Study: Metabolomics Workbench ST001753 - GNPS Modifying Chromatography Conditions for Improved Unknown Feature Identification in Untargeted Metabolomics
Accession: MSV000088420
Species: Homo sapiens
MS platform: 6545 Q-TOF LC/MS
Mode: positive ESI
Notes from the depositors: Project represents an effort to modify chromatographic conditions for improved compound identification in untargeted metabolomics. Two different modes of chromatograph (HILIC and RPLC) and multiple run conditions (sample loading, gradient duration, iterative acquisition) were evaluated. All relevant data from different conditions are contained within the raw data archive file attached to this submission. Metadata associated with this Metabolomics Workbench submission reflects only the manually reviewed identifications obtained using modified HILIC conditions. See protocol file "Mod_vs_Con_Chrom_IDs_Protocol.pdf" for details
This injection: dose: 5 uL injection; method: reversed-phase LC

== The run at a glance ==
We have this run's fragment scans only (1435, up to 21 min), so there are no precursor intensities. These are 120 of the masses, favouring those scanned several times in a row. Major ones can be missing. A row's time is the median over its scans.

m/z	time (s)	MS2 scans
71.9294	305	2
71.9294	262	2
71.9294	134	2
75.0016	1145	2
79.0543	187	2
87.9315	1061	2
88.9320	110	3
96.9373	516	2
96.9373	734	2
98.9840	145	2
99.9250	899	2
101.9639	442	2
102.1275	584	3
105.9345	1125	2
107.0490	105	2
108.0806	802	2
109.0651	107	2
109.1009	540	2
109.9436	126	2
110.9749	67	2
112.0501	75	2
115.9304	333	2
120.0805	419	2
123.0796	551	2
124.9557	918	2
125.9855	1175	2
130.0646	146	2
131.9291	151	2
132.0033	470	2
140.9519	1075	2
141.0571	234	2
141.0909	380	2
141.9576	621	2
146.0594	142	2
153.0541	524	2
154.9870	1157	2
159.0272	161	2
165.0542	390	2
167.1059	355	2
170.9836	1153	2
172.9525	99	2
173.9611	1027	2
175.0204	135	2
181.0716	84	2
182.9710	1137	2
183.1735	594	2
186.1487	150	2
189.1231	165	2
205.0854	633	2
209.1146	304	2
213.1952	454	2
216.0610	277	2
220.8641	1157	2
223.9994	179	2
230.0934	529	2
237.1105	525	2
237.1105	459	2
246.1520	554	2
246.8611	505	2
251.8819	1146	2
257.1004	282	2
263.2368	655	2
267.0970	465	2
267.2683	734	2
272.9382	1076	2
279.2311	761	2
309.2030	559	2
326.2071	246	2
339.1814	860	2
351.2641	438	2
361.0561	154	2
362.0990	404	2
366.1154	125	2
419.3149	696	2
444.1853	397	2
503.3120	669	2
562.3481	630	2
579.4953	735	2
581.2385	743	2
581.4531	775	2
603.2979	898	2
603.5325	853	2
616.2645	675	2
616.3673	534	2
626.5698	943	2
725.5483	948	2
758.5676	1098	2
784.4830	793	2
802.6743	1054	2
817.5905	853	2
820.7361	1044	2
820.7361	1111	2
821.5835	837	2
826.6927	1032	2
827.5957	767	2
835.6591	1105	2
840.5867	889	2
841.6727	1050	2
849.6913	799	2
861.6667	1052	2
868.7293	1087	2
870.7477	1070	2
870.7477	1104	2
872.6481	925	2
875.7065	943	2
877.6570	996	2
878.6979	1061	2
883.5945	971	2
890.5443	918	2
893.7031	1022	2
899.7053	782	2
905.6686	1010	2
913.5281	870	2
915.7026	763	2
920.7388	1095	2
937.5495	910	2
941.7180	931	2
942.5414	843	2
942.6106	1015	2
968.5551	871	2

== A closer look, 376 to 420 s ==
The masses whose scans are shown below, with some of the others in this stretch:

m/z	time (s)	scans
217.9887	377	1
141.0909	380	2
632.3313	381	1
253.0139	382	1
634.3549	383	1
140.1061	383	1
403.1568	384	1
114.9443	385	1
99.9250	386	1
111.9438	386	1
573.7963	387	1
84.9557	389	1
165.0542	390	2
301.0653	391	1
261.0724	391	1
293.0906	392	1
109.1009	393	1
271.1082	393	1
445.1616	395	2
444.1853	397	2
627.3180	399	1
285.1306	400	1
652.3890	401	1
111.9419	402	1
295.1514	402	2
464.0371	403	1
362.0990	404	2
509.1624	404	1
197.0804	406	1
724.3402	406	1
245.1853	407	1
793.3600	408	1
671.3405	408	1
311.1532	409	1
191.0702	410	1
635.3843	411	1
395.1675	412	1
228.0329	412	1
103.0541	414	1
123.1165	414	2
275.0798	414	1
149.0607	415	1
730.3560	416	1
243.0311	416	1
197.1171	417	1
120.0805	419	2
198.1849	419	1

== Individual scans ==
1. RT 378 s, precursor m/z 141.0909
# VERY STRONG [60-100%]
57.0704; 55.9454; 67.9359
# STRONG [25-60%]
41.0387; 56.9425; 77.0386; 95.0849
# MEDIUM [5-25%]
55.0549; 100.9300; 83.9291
The ion is C8H13O2+.
Assigned peaks:
  41.0387 C3H5+ (C5H8O2 lost)
  55.0549 C4H7+ (C4H6O2 lost)
  57.0704 C4H9+ (C4H4O2 lost)
  77.0386 C6H5+
  95.0849 C7H11+ (CH2O2 lost)
Candidates for C8H12O2 [M+H]+, with the chance of each:
  Vinylcyclohexene dioxide, C1CC2OC2CC1C1CO1: 0.23
  1,5-dimethyl-4,8-dioxatricyclo[5.1.0.03,5]octane, CC12CC3OC3(C)CC1O2: 0.04
  something else: 0.73

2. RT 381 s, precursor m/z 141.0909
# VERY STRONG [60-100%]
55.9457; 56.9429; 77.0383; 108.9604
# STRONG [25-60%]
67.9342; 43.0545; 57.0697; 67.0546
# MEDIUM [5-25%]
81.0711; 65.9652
Low-mass fragments fit 67.0546 C5H7+, 57.0697 C4H9+, 43.0545 C3H7+. No confident formula. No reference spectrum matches.

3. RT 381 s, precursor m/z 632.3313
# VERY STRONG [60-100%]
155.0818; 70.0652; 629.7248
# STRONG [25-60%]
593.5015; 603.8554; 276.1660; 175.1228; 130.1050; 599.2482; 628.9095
Low-mass fragments fit 70.0652 C4H8N+. No confident formula. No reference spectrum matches.

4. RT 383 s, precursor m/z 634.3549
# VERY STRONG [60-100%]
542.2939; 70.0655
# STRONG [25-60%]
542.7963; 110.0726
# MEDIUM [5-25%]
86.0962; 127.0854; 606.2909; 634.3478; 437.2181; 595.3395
Low-mass fragments fit 86.0962 C5H12N+, 70.0655 C4H8N+. No confident formula. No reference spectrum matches.

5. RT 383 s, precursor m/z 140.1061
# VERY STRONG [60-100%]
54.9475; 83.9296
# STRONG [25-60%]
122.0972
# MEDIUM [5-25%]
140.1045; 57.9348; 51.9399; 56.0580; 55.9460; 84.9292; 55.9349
Ion formula probably C8H14NO+. The call may need more than this one scan. Much of the strong signal is not assigned to this ion.

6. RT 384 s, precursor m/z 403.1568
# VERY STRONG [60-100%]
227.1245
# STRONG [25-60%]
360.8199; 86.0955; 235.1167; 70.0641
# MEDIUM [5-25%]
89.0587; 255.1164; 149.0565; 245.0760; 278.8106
Precursor loses C6H8O6 to 227.1245. Low-mass fragments fit 89.0587 C4H9O2+, 86.0955 C5H12N+, 70.0641 C4H8N+. No confident formula. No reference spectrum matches.

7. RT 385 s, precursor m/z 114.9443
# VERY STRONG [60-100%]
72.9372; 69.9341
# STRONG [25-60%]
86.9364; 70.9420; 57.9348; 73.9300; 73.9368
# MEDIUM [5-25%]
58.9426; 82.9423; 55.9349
Reads as inorganic or metal-containing ion.

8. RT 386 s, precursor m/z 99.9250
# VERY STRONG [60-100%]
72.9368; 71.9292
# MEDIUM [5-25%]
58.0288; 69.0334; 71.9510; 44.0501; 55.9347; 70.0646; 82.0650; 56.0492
Precursor loses CO to 71.9292, CO2 to 55.9347. No confident formula. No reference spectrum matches.

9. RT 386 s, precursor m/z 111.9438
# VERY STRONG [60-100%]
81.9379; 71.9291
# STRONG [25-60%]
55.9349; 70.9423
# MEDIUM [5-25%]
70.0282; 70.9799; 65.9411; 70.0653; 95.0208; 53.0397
Reads as inorganic or metal-containing ion.

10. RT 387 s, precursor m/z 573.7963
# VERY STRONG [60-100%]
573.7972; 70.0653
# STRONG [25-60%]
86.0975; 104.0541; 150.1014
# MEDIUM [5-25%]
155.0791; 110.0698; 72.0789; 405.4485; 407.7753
Low-mass fragments fit 86.0975 C5H12N+, 70.0653 C4H8N+. No confident formula. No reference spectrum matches.

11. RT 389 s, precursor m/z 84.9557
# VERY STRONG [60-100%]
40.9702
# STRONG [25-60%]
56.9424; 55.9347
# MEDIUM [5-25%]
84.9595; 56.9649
Reads as inorganic or metal-containing ion.

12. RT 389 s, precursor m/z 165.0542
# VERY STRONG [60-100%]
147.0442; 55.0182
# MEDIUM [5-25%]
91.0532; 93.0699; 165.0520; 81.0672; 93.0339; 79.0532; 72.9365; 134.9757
The ion is C9H9O3+.
Assigned peaks:
  55.0182 C3H3O+ (C6H6O2 lost)
  79.0532 C6H7+ (C3H2O3 lost)
  91.0532 C7H7+ (C2H2O3 lost)
  93.0339 C6H5O+ (C3H4O2 lost)
  93.0699 C7H9+ (C2O3 lost)
  147.0442 C9H7O2+ (H2O lost)

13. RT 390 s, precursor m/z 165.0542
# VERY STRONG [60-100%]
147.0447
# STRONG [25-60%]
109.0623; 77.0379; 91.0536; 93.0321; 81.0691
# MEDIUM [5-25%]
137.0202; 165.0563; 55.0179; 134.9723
The ion is C9H9O3+.
Assigned peaks:
  55.0179 C3H3O+ (C6H6O2 lost)
  77.0379 C6H5+ (C3H4O3 lost)
  81.0691 C6H9+ (C3O3 lost)
  91.0536 C7H7+ (C2H2O3 lost)
  147.0447 C9H7O2+ (H2O lost)
  165.0563 C9H9O3+ precursor

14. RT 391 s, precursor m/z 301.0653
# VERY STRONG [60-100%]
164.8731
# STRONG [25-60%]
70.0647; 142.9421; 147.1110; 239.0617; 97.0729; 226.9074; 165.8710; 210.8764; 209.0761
Low-mass fragments fit 70.0647 C4H8N+. No confident formula. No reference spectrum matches.

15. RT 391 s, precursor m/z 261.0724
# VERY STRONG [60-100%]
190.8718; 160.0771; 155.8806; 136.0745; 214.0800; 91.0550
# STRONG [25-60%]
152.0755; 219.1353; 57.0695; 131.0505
Low-mass fragments fit 91.0550 C7H7+, 57.0695 C4H9+. No confident formula. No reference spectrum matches.

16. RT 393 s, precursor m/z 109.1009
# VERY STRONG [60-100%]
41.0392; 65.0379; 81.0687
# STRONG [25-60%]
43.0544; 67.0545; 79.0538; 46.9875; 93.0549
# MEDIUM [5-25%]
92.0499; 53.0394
The ion is C8H13+.
Assigned peaks:
  41.0392 C3H5+ (C5H8 lost)
  43.0544 C3H7+ (C5H6 lost)
  53.0394 C4H5+ (C4H8 lost)
  65.0379 C5H5+ (C3H8 lost)
  67.0545 C5H7+ (C3H6 lost)
  79.0538 C6H7+ (C2H6 lost)
  81.0687 C6H9+ (C2H4 lost)

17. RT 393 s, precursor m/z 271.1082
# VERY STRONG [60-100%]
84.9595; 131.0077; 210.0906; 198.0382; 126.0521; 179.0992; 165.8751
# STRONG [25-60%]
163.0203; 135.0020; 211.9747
No confident formula. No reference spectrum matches.

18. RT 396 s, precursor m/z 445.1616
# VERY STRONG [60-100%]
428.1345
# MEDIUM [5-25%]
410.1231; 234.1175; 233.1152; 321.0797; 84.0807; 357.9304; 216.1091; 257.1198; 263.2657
Precursor loses NH3 to 428.1345, H2O + NH3 to 410.1231. Low-mass fragments fit 84.0807 C5H10N+. Candidate ion formulas, none certain: C17H30N2NaO8S+, score 0.17. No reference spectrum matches.

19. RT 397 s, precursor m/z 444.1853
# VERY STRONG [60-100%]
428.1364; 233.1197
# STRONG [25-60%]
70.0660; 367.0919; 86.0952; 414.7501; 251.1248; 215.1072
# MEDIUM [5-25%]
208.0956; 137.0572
Low-mass fragments fit 86.0952 C5H12N+, 70.0660 C4H8N+. No confident formula. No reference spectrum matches.

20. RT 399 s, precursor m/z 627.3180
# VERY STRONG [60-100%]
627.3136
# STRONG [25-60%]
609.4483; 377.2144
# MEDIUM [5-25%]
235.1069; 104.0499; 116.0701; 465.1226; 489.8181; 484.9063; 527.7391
Low-mass fragments fit 116.0701 C5H10NO2+, 104.0499 C7H6N+. No confident formula. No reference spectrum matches.

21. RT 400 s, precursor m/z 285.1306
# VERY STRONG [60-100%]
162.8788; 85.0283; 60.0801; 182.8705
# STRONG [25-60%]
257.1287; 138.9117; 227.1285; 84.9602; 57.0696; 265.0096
Low-mass fragments fit 85.0283 C4H5O2+, 60.0801 C3H10N+, 57.0696 C4H9+. No confident formula. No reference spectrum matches.

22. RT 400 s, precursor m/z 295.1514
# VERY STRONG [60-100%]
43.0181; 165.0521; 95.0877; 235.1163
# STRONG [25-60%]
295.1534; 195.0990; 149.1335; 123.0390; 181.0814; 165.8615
Low-mass fragments fit 149.1335 C11H17+, 43.0181 C2H3O+. No confident formula. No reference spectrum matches.

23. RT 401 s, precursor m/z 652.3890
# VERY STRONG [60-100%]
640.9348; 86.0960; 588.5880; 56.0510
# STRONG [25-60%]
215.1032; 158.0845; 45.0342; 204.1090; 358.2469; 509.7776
Low-mass fragments fit 86.0960 C5H12N+, 45.0342 C2H5O+. No confident formula. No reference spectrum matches.

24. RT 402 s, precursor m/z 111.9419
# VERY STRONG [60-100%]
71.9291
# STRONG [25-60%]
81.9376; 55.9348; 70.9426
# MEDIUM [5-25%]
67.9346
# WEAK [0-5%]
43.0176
Reads as inorganic or metal-containing ion.

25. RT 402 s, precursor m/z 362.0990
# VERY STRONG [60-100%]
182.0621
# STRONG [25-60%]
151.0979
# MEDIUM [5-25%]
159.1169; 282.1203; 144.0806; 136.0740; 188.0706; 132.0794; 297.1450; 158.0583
Low-mass fragments fit 159.1169 C12H15+, 144.0806 C10H10N+. No confident formula. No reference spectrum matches.

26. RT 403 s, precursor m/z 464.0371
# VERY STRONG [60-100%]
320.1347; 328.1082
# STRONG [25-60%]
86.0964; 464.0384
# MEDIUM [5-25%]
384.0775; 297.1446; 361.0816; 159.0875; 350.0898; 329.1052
Precursor loses SO3 to 384.0775. Low-mass fragments fit 86.0964 C5H12N+. No confident formula. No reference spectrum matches.

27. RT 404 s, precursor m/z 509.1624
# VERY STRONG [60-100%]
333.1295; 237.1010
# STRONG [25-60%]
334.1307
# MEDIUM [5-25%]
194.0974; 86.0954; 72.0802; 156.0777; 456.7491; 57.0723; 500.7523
Precursor loses C6H8O6 to 333.1295. Low-mass fragments fit 86.0954 C5H12N+, 72.0802 C4H10N+. No confident formula. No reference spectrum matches.

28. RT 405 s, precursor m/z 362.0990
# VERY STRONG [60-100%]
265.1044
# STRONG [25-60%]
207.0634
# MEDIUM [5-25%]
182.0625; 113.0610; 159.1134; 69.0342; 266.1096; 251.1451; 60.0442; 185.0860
Low-mass fragments fit 69.0342 C4H5O+, 60.0442 C2H6NO+. No confident formula. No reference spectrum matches.

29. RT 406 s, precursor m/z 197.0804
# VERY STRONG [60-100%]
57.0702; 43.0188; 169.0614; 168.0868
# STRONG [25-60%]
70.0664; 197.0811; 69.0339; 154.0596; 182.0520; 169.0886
Low-mass fragments fit 69.0339 C4H5O+, 57.0702 C4H9+, 43.0188 C2H3O+. No confident formula. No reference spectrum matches.

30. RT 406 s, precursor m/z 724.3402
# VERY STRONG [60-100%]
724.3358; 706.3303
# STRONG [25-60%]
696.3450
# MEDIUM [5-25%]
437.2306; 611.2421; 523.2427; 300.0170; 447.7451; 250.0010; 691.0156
Precursor loses H2O to 706.3303, CO to 696.3450. Candidate ion formulas, none certain: C39H48F2N3O8+, score 0.80. If right, neutral C39H47F2N3O8, [M+H]+. Assuming C39H48F2N3O8+: assigned ions: 706.3303 C39H46F2N3O7+, 696.3450 C38H48F2N3O7+, 611.2421 C34H37F2O8+. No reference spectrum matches.

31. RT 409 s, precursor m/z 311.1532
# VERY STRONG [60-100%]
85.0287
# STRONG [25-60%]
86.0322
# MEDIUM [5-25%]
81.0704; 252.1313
Low-mass fragments fit 85.0287 C4H5O2+, 81.0704 C6H9+. No confident formula. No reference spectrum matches.

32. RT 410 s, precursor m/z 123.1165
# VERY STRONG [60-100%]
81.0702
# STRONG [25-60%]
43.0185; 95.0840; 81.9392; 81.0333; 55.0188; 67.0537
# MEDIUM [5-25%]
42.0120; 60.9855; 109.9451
The ion is C9H15+.

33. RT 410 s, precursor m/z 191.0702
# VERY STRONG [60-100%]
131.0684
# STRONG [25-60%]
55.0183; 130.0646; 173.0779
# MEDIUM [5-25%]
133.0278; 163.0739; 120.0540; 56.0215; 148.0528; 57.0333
Ion formula probably C11H11O3+. Much of the strong signal is not assigned to this ion.

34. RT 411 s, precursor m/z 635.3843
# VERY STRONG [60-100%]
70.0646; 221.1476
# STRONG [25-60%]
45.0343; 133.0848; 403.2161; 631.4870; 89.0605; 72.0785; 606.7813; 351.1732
Low-mass fragments fit 89.0605 C4H9O2+, 70.0646 C4H8N+, 45.0343 C2H5O+. No confident formula. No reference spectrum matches.

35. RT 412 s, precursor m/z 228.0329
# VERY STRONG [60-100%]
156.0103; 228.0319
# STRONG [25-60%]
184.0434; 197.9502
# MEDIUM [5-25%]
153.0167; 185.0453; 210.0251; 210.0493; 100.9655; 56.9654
Precursor loses CO2 to 184.0434. Candidate ion formulas, none certain: C9H10NO4S+, score 0.31. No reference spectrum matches.

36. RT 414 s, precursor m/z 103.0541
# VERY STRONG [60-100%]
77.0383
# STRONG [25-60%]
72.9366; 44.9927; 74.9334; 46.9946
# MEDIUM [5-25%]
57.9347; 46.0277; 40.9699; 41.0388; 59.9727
Ion formula probably C8H7+. Much of the strong signal is not assigned to this ion.

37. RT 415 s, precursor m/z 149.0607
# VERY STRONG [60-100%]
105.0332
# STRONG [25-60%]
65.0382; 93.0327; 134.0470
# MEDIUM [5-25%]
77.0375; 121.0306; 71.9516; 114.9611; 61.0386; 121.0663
C9H9O2+; most likely C9H8O2 as [M+H]+. No structure assigned.
Assigned peaks:
  65.0382 C5H5+ (C4H4O2 lost)
  77.0375 C6H5+ (C3H4O2 lost)
  93.0327 C6H5O+ (C3H4O lost)
  105.0332 C7H5O+ (C2H4O lost)

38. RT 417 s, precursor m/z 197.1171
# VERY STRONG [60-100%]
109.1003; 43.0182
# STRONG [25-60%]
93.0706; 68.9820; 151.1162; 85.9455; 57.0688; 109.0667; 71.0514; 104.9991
C11H17O3+; most likely C11H16O3 as [M+H]+. No structure assigned. Much of the strong signal is not assigned to this ion.

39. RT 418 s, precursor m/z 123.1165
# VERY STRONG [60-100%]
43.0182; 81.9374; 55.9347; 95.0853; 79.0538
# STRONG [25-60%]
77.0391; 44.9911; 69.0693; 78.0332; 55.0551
Ion formula probably C9H15+. Much of the strong signal is not assigned to this ion.

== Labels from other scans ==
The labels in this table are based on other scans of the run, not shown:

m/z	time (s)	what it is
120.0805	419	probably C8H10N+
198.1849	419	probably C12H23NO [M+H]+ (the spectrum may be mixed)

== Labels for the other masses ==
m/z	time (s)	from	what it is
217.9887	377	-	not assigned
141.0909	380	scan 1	C8H13O2+
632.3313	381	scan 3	not assigned
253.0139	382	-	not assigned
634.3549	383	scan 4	not assigned
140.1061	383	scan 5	tentatively C8H14NO+ (the spectrum may be mixed)
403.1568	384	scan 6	not assigned
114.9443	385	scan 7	probably an inorganic or metal-containing ion
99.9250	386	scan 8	not assigned
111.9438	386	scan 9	probably an inorganic or metal-containing ion
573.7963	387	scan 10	not assigned
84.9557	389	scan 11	probably an inorganic or metal-containing ion
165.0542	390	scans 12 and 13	C9H9O3+
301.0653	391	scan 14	not assigned
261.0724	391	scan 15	not assigned
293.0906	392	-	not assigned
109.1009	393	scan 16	C8H13+
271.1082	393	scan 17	not assigned
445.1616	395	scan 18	not assigned
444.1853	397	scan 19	not assigned
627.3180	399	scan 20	not assigned
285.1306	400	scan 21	not assigned
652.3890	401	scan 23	not assigned
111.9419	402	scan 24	probably an inorganic or metal-containing ion
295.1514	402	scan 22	not assigned
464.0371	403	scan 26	not assigned
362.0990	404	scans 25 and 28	not assigned
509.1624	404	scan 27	not assigned
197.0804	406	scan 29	not assigned
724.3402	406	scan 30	not assigned
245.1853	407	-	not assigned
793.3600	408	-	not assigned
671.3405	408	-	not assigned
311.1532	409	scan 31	not assigned
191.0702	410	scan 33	tentatively C11H11O3+ (the spectrum may be mixed)
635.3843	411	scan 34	not assigned
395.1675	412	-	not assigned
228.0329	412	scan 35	not assigned
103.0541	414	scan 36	tentatively C8H7+ (the spectrum may be mixed)
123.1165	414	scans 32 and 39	probably C9H15+
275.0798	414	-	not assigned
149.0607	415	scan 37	probably C9H8O2 [M+H]+
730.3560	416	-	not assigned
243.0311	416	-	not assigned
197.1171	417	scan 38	probably C11H16O3 [M+H]+ (the spectrum may be mixed)